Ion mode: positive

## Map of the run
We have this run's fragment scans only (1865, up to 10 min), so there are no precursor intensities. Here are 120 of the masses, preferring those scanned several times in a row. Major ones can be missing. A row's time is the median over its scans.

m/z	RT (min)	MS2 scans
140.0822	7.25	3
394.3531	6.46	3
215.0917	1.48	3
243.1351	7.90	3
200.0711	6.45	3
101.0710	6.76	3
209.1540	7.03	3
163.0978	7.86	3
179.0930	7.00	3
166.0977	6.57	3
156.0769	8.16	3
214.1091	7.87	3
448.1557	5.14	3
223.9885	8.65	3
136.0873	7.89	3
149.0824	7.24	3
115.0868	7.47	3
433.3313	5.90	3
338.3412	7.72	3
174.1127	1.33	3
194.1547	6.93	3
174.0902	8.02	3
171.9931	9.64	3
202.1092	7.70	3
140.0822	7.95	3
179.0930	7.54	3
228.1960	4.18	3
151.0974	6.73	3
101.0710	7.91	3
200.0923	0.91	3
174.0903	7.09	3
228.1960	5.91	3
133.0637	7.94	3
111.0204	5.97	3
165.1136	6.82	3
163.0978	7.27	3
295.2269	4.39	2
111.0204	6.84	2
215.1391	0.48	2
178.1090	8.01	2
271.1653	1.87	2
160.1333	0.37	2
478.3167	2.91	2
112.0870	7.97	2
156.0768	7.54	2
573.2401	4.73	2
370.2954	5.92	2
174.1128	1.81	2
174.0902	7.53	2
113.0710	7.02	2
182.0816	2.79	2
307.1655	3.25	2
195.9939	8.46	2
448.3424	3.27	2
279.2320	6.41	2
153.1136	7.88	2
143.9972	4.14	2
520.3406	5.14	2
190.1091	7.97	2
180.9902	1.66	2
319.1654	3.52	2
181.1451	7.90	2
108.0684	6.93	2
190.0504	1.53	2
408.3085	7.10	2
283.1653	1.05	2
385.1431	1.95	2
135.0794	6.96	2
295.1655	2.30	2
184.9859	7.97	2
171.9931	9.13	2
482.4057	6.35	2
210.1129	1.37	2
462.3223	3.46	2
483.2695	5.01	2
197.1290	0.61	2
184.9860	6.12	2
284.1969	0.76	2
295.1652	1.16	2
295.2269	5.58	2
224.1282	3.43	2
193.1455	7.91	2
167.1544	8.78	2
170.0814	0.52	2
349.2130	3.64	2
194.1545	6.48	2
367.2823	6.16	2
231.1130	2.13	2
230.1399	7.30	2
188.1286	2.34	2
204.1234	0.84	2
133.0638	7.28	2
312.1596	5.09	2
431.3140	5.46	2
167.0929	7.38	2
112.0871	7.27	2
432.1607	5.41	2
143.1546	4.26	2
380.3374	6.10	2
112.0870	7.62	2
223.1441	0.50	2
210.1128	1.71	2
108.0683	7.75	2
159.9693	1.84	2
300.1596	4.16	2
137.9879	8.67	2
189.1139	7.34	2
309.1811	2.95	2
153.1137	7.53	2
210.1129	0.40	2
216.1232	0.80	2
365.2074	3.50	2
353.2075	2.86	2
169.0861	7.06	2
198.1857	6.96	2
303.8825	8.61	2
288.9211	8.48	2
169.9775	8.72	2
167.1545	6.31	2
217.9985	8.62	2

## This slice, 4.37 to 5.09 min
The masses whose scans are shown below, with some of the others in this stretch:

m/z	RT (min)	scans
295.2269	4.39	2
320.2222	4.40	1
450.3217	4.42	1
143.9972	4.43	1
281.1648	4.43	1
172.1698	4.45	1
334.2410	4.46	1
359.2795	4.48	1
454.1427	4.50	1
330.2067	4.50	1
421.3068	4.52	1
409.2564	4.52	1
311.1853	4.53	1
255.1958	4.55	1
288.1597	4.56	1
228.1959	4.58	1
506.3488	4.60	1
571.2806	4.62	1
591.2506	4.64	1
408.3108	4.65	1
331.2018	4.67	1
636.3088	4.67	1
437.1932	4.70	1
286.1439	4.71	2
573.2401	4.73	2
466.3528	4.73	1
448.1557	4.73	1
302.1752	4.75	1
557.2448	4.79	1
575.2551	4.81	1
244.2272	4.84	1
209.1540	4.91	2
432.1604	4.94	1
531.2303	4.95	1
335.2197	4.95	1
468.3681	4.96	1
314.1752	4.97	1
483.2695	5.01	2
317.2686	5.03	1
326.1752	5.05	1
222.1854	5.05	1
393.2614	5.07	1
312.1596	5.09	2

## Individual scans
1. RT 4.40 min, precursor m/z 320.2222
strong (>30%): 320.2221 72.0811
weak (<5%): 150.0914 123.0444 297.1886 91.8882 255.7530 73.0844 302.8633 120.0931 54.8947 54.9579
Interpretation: Composition C19H30NO3+; not identified further.
Peak assignments:
m/z 320.2221 precursor
m/z 150.0914 C9H12NO+
m/z 123.0444 C7H7O2+
m/z 72.0811 C4H10N+
Ranked candidates for C19H29NO3 [M+H]+:
9-(3,4-dihydroxyphenyl)-1-pyrrolidin-1-ylnonan-1-one, O=C(CCCCCCCCc1ccc(O)c(O)c1)N1CCCC1 0.12
other 0.88

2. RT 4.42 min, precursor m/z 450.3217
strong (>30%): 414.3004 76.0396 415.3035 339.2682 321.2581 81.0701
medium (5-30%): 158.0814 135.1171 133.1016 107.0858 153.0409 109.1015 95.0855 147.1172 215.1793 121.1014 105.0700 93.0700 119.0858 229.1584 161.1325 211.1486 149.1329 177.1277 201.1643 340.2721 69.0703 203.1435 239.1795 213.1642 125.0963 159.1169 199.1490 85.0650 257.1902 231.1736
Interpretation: [M+H]+ of C26H43NO5: Glycoursodeoxycholic acid, CC(CCC(=O)NCC(=O)O)C1CCC2C3C(O)CC4CC(O)CCC4(C)C3CCC12C, or an isomer much like it.
Peak assignments:
m/z 414.3004 C26H40NO3+
m/z 339.2682 C24H35O+
m/z 321.2581 C24H33+
m/z 257.1902 C18H25O+
m/z 239.1795 C18H23+
m/z 229.1584 C16H21O+
m/z 215.1793 C16H23+
m/z 213.1642 C16H21+
m/z 211.1486 C16H19+
m/z 203.1435 C14H19O+
m/z 201.1643 C15H21+
m/z 199.1490 C15H19+
m/z 177.1277 C12H17O+
m/z 161.1325 C12H17+
m/z 159.1169 C12H15+
m/z 158.0814 C7H12NO3+
m/z 149.1329 C11H17+
m/z 147.1172 C11H15+
m/z 135.1171 C10H15+
m/z 133.1016 C10H13+
m/z 125.0963 C8H13O+
m/z 121.1014 C9H13+
m/z 119.0858 C9H11+
m/z 109.1015 C8H13+
m/z 107.0858 C8H11+
m/z 105.0700 C8H9+
m/z 95.0855 C7H11+
m/z 93.0700 C7H9+
m/z 85.0650 C5H9O+
m/z 81.0701 C6H9+
m/z 76.0396 C2H6NO2+
m/z 69.0703 C5H9+
Ranked candidates for C26H43NO5 [M+H]+:
Glycoursodeoxycholic acid, CC(CCC(=O)NCC(=O)O)C1CCC2C3C(O)CC4CC(O)CCC4(C)C3CCC12C 0.39
glycodeoxycholic acid, CC(CCC(=O)NCC(=O)O)C1CCC2C3CCC4CC(O)CCC4(C)C3CC(O)C12C 0.06
Glycohyodeoxycholic acid, CC(CCC(=O)NCC(=O)O)C1CCC2C3CC(O)C4CC(O)CCC4(C)C3CCC12C 0.05
other 0.50

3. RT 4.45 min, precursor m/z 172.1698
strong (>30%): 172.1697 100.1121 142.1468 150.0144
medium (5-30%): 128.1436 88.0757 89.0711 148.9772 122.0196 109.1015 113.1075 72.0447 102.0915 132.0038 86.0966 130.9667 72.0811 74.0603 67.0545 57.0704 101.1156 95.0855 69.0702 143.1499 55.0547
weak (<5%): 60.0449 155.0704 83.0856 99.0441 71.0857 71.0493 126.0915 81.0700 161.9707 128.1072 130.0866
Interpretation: Ion C10H22NO+, likely [M+H]+ of C10H21NO; structure open.
Peak assignments:
m/z 172.1697 precursor
m/z 128.1436 C8H18N+
m/z 109.1015 C8H13+
m/z 102.0915 C5H12NO+
m/z 100.1121 C6H14N+
m/z 95.0855 C7H11+
m/z 88.0757 C4H10NO+
m/z 86.0966 C5H12N+
m/z 74.0603 C3H8NO+
m/z 72.0811 C4H10N+
m/z 72.0447 C3H6NO+
m/z 69.0702 C5H9+
m/z 67.0545 C5H7+
m/z 60.0449 C2H6NO+
m/z 57.0704 C4H9+
m/z 55.0547 C4H7+
Ranked candidates for C10H21NO [M+H]+:
N,N-Dimethyloctanamide, CCCCCCCC(=O)N(C)C 0.08
N-pentylpentanamide, CCCCCNC(=O)CCCC 0.05
Decanamide, CCCCCCCCCC(N)=O 0.05
other 0.82

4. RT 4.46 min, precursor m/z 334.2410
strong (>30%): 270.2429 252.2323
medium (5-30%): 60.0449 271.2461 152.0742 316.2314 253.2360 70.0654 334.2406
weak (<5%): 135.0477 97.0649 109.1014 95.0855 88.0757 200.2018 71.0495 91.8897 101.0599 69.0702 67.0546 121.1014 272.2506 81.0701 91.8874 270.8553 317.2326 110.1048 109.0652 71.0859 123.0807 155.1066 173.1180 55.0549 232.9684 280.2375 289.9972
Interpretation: Ion C17H36NO3S+, likely [M+H]+ of C17H35NO3S; structure open.
Peak assignments:
m/z 334.2406 precursor
m/z 316.2314 C17H34NO2S+
m/z 270.2429 C16H32NO2+
m/z 252.2323 C16H30NO+
m/z 152.0742 C5H14NO2S+
m/z 135.0477 C5H11O2S+
m/z 97.0649 C6H9O+
m/z 70.0654 C4H8N+
m/z 60.0449 C2H6NO+
Ranked candidates for C17H35NO3S [M+H]+:
CCCCCCCCCCCC(=O)NC(CO)CCS(C)=O (in silico) 0.19
other 0.81

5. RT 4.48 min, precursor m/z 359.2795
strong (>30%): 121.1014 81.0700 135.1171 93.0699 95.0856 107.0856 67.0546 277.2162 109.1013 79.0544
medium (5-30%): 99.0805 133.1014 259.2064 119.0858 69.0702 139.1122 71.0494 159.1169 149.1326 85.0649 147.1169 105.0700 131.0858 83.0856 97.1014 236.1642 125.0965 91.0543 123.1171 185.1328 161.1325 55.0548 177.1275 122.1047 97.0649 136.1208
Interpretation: Ion C20H39O5+, likely [M+H]+ of C20H38O5; structure open.
Peak assignments:
m/z 277.2162 C18H29O2+
m/z 259.2064 C18H27O+
m/z 185.1328 C14H17+
m/z 177.1275 C12H17O+
m/z 161.1325 C12H17+
m/z 159.1169 C12H15+
m/z 149.1326 C11H17+
m/z 147.1169 C11H15+
m/z 139.1122 C9H15O+
m/z 135.1171 C10H15+
m/z 133.1014 C10H13+
m/z 131.0858 C10H11+
m/z 125.0965 C8H13O+
m/z 123.1171 C9H15+
m/z 121.1014 C9H13+
m/z 119.0858 C9H11+
m/z 109.1013 C8H13+
m/z 107.0856 C8H11+
m/z 105.0700 C8H9+
m/z 99.0805 C6H11O+
m/z 97.1014 C7H13+
m/z 97.0649 C6H9O+
m/z 95.0856 C7H11+
m/z 93.0699 C7H9+
m/z 91.0543 C7H7+
m/z 85.0649 C5H9O+
m/z 83.0856 C6H11+
m/z 81.0700 C6H9+
m/z 79.0544 C6H7+
m/z 71.0494 C4H7O+
m/z 69.0702 C5H9+
m/z 67.0546 C5H7+
m/z 55.0548 C4H7+

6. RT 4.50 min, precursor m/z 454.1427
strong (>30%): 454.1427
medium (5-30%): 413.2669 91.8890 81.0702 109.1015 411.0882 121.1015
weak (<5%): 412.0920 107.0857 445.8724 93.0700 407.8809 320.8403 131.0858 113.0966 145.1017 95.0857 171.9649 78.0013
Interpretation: Ion C26H22FNNaO4+, likely [M+Na]+ of C26H22FNO4; structure open. This ion alone may not settle the call.
Peak assignments:
m/z 454.1427 precursor
m/z 411.0882 C23H15FNNaO4+•
m/z 131.0858 C10H11+
m/z 121.1015 C9H13+
m/z 113.0966 C7H13O+
m/z 109.1015 C8H13+
m/z 107.0857 C8H11+
m/z 95.0857 C7H11+
m/z 93.0700 C7H9+
m/z 81.0702 C6H9+

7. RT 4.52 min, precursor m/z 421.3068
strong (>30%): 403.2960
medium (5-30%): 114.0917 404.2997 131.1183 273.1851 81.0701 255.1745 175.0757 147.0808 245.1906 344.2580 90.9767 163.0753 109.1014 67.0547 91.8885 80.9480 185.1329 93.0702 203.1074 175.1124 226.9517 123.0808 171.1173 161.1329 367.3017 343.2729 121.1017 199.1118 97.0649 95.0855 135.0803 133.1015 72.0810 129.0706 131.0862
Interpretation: Ion C24H41N2O4+, likely [M+H]+ of C24H40N2O4; structure open.
Peak assignments:
m/z 403.2960 C24H39N2O3+
m/z 344.2580 C22H34NO2+
m/z 273.1851 C18H25O2+
m/z 245.1906 C17H25O+
m/z 203.1074 C13H15O2+
m/z 199.1118 C14H15O+
m/z 185.1329 C14H17+
m/z 175.1124 C12H15O+
m/z 175.0757 C11H11O2+
m/z 171.1173 C13H15+
m/z 163.0753 C10H11O2+
m/z 161.1329 C12H17+
m/z 147.0808 C10H11O+
m/z 135.0803 C9H11O+
m/z 133.1015 C10H13+
m/z 131.1183 C6H15N2O+
m/z 131.0862 C10H11+
m/z 129.0706 C10H9+
m/z 123.0808 C8H11O+
m/z 121.1017 C9H13+
m/z 114.0917 C6H12NO+
m/z 109.1014 C8H13+
m/z 97.0649 C6H9O+
m/z 95.0855 C7H11+
m/z 93.0702 C7H9+
m/z 81.0701 C6H9+
m/z 72.0810 C4H10N+
m/z 67.0547 C5H7+

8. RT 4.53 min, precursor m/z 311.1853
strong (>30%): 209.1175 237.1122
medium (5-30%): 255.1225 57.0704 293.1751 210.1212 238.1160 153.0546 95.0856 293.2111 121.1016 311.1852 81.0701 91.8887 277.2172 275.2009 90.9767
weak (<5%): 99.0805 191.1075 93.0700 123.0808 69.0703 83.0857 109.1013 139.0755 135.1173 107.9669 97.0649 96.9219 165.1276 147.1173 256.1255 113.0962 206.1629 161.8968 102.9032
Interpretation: Best ion formula, uncertain: C17H27O5+.
Peak assignments:
m/z 311.1852 precursor
m/z 293.1751 C17H25O4+
m/z 255.1225 C13H19O5+
m/z 237.1122 C13H17O4+
m/z 209.1175 C12H17O3+
m/z 191.1075 C12H15O2+
m/z 153.0546 C8H9O3+
m/z 139.0755 C8H11O2+
m/z 123.0808 C8H11O+
m/z 121.1016 C9H13+
m/z 109.1013 C8H13+
m/z 99.0805 C6H11O+
m/z 95.0856 C7H11+
m/z 93.0700 C7H9+
m/z 83.0857 C6H11+
m/z 81.0701 C6H9+
m/z 69.0703 C5H9+
m/z 57.0704 C4H9+

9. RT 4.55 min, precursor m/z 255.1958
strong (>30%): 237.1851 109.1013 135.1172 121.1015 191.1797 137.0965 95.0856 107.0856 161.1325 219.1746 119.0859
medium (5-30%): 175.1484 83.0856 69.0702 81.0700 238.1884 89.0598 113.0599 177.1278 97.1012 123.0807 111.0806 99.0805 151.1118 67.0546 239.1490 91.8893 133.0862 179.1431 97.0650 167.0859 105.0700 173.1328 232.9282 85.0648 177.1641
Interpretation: Composition C15H27O3+; not identified further.
Peak assignments:
m/z 237.1851 C15H25O2+
m/z 219.1746 C15H23O+
m/z 191.1797 C14H23+
m/z 179.1431 C12H19O+
m/z 177.1641 C13H21+
m/z 177.1278 C12H17O+
m/z 175.1484 C13H19+
m/z 173.1328 C13H17+
m/z 161.1325 C12H17+
m/z 151.1118 C10H15O+
m/z 137.0965 C9H13O+
m/z 135.1172 C10H15+
m/z 123.0807 C8H11O+
m/z 121.1015 C9H13+
m/z 119.0859 C9H11+
m/z 113.0599 C6H9O2+
m/z 111.0806 C7H11O+
m/z 109.1013 C8H13+
m/z 107.0856 C8H11+
m/z 105.0700 C8H9+
m/z 99.0805 C6H11O+
m/z 97.1012 C7H13+
m/z 97.0650 C6H9O+
m/z 95.0856 C7H11+
m/z 85.0648 C5H9O+
m/z 83.0856 C6H11+
m/z 81.0700 C6H9+
m/z 69.0702 C5H9+
m/z 67.0546 C5H7+

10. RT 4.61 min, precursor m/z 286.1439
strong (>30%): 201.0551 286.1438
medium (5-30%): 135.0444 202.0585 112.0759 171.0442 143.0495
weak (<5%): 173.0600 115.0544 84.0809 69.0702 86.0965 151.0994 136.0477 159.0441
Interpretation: C17H19NO3, seen as [M+H]+. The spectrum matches Piperine, C(C=Cc1ccc2c(c1)OCO2)=CC(=O)N1CCCCC1 (MSI level 2).
Peak assignments:
m/z 286.1438 precursor
m/z 201.0551 C12H9O3+
m/z 173.0600 C11H9O2+
m/z 171.0442 C11H7O2+
m/z 159.0441 C10H7O2+
m/z 143.0495 C10H7O+
m/z 135.0444 C8H7O2+
m/z 115.0544 C9H7+
m/z 112.0759 C6H10NO+
m/z 86.0965 C5H12N+
m/z 84.0809 C5H10N+ tetrahydropyridinium (piperidine type)
m/z 69.0702 C5H9+

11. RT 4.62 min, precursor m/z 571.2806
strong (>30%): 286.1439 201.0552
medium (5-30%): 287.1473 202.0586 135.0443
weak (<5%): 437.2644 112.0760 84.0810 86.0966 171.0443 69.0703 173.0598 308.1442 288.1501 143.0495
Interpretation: Composition C34H39N2O6+; not identified further. Class: Benzodioxoles.
Peak assignments:
m/z 286.1439 C17H20NO3+
m/z 201.0552 C12H9O3+
m/z 135.0443 C8H7O2+

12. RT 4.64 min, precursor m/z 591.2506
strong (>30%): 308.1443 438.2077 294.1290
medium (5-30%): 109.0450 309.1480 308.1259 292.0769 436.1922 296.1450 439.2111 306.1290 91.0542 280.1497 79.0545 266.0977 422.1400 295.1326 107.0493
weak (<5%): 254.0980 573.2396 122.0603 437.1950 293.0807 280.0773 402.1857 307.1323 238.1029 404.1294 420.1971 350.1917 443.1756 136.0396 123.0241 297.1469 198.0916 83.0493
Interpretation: Ion C33H36FN2O7+, likely [M+H]+ of C33H35FN2O7; structure open.
Peak assignments:
m/z 573.2396 C33H34FN2O6+
m/z 422.1400 C24H21FNO5+
m/z 308.1259 C16H20O6+•
m/z 296.1450 C19H19FNO+
m/z 280.1497 C19H19FN+
m/z 254.0980 C16H13FNO+
m/z 122.0603 C7H8NO+
m/z 109.0450 C7H6F+
m/z 107.0493 C7H7O+
m/z 91.0542 C7H7+
m/z 79.0545 C6H7+

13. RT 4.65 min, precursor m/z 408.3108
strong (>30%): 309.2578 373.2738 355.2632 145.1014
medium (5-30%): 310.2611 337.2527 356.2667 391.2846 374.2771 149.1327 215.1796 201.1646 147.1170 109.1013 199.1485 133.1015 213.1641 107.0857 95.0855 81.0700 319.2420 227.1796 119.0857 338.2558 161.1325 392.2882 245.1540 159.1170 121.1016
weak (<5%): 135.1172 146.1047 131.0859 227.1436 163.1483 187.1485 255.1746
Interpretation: [M+NH4]+ of C24H38O4. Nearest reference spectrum 12-Ketolithocholic acid, C1C(O)CCC2(C)C1CCC1C2CC(=O)C2(C)C(C(C)CCC(=O)O)CCC12; the fit is partial, so an isomer is as likely.
Peak assignments:
m/z 391.2846 C24H39O4+
m/z 373.2738 C24H37O3+
m/z 355.2632 C24H35O2+
m/z 337.2527 C24H33O+
m/z 309.2578 C23H33+
m/z 215.1796 C16H23+
m/z 213.1641 C16H21+
m/z 201.1646 C15H21+
m/z 199.1485 C15H19+
m/z 187.1485 C14H19+
m/z 163.1483 C12H19+
m/z 161.1325 C12H17+
m/z 159.1170 C12H15+
m/z 149.1327 C11H17+
m/z 147.1170 C11H15+
m/z 145.1014 C11H13+
m/z 135.1172 C10H15+
m/z 133.1015 C10H13+
m/z 131.0859 C10H11+
m/z 121.1016 C9H13+
m/z 119.0857 C9H11+
m/z 109.1013 C8H13+
m/z 107.0857 C8H11+
m/z 95.0855 C7H11+
m/z 81.0700 C6H9+

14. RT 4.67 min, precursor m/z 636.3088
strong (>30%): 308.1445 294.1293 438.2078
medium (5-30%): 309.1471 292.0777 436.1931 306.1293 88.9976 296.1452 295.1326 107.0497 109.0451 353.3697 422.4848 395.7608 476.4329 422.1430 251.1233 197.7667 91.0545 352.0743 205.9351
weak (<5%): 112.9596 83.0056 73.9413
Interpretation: By mass alone: 107.0497 C7H7O+, 91.0545 C7H7+.

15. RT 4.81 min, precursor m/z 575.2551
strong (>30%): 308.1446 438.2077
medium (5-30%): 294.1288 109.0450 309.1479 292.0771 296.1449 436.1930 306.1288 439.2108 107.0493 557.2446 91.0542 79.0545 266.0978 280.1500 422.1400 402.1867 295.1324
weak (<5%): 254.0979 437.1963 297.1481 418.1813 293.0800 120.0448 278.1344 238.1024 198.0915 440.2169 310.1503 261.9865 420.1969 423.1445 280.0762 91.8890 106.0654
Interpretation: Ion C33H36FN2O6+, likely [M+H]+ of C33H35FN2O6; structure open.
Peak assignments:
m/z 557.2446 C33H34FN2O5+
m/z 422.1400 C24H21FNO5+
m/z 402.1867 C26H25FNO2+
m/z 280.1500 C19H19FN+
m/z 254.0979 C16H13FNO+
m/z 109.0450 C7H6F+
m/z 107.0493 C7H7O+
m/z 91.0542 C7H7+

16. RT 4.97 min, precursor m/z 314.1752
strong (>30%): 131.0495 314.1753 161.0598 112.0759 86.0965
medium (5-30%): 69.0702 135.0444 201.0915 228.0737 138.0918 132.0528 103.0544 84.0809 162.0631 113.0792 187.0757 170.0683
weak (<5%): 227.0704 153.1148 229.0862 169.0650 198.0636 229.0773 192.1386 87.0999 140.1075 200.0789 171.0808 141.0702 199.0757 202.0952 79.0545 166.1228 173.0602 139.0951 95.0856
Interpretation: Composition C19H24NO3+; not identified further. Class: Benzodioxoles.
Peak assignments:
m/z 314.1753 precursor
m/z 229.0862 C14H13O3+
m/z 227.0704 C14H11O3+
m/z 201.0915 C13H13O2+
m/z 187.0757 C12H11O2+
m/z 161.0598 C10H9O2+
m/z 138.0918 C8H12NO+
m/z 135.0444 C8H7O2+
m/z 131.0495 C9H7O+
m/z 112.0759 C6H10NO+
m/z 103.0544 C8H7+
m/z 86.0965 C5H12N+
m/z 84.0809 C5H10N+
m/z 69.0702 C5H9+

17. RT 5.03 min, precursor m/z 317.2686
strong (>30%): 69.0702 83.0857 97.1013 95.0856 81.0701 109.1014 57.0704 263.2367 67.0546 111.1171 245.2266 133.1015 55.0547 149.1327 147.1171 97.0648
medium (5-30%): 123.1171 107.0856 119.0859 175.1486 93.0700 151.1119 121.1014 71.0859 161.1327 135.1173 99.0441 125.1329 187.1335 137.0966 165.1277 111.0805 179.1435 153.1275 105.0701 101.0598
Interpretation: Ion C18H37O4+, likely [M+H]+ of C18H36O4; structure open. Class: Fatty Acyls.
Peak assignments:
m/z 263.2367 C18H31O+
m/z 245.2266 C18H29+
m/z 187.1335 C10H19O3+
m/z 165.1277 C11H17O+
m/z 161.1327 C12H17+
m/z 153.1275 C10H17O+
m/z 151.1119 C10H15O+
m/z 149.1327 C11H17+
m/z 147.1171 C11H15+
m/z 137.0966 C9H13O+
m/z 135.1173 C10H15+
m/z 133.1015 C10H13+
m/z 125.1329 C9H17+
m/z 123.1171 C9H15+
m/z 121.1014 C9H13+
m/z 119.0859 C9H11+
m/z 111.1171 C8H15+
m/z 111.0805 C7H11O+
m/z 109.1014 C8H13+
m/z 107.0856 C8H11+
m/z 105.0701 C8H9+
m/z 101.0598 C5H9O2+
m/z 99.0441 C5H7O2+
m/z 97.1013 C7H13+
m/z 97.0648 C6H9O+
m/z 95.0856 C7H11+
m/z 93.0700 C7H9+
m/z 83.0857 C6H11+
m/z 81.0701 C6H9+
m/z 71.0859 C5H11+
m/z 69.0702 C5H9+
m/z 67.0546 C5H7+
m/z 57.0704 C4H9+
m/z 55.0547 C4H7+

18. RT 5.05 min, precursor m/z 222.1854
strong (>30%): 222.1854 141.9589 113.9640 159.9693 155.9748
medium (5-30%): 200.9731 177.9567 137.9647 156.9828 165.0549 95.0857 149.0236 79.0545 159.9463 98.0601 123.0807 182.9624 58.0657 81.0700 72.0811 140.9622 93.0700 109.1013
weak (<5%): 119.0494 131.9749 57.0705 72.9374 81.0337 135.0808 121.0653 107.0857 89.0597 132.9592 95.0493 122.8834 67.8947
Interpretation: Best ion formula, uncertain: C14H24NO+. Some main peaks are unassigned, so the spectrum may be mixed.

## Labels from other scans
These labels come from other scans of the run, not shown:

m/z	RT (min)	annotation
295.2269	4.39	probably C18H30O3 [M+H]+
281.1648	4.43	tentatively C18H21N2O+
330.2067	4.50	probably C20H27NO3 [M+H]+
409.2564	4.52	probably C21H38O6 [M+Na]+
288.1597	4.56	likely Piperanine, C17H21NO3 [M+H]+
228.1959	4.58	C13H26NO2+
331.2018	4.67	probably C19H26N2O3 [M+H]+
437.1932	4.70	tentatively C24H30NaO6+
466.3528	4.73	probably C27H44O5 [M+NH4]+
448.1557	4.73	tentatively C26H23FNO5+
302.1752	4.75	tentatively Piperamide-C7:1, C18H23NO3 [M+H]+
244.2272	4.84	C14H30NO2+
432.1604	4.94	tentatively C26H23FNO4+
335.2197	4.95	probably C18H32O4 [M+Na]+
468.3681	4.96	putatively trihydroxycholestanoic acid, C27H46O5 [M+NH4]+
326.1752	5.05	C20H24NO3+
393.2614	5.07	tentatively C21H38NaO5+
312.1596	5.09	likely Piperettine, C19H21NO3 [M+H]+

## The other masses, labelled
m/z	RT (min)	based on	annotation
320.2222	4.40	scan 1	C19H30NO3+
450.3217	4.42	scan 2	Glycoursodeoxycholic acid or an isomer, C26H43NO5 [M+H]+
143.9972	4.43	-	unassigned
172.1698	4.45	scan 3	probably C10H21NO [M+H]+
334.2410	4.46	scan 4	probably C17H35NO3S [M+H]+
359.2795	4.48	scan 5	probably C20H38O5 [M+H]+
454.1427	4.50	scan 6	probably C26H22FNO4 [M+Na]+
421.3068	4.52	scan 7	probably C24H40N2O4 [M+H]+
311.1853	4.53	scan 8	tentatively C17H27O5+
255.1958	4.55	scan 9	C15H27O3+
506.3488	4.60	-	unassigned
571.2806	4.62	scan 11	C34H39N2O6+
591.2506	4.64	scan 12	probably C33H35FN2O7 [M+H]+
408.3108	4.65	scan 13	tentatively 12-Ketolithocholic acid or an isomer, C24H38O4 [M+NH4]+
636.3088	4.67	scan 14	unassigned
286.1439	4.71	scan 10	putatively Piperine, C17H19NO3 [M+H]+
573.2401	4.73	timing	probably [M+H-H2O]+ of the molecule that gives 591.2506 (C33H35FN2O7)
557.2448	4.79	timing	probably [M+H-H2O]+ of the molecule that gives 575.2551 (C33H35FN2O6)
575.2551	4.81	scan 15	probably C33H35FN2O6 [M+H]+
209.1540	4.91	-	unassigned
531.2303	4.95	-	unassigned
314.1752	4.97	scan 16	C19H24NO3+
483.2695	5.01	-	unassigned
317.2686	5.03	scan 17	probably C18H36O4 [M+H]+
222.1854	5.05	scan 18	tentatively C14H24NO+ (the spectrum may be mixed)

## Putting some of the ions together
- At 4.64 min, 2 masses probably come from one molecule, C33H35FN2O7: 591.2506 [M+H]+ and 573.2401 [M+H-H2O]+.
- At 4.81 min, 2 masses probably come from one molecule, C33H35FN2O6: 575.2551 [M+H]+ and 557.2448 [M+H-H2O]+.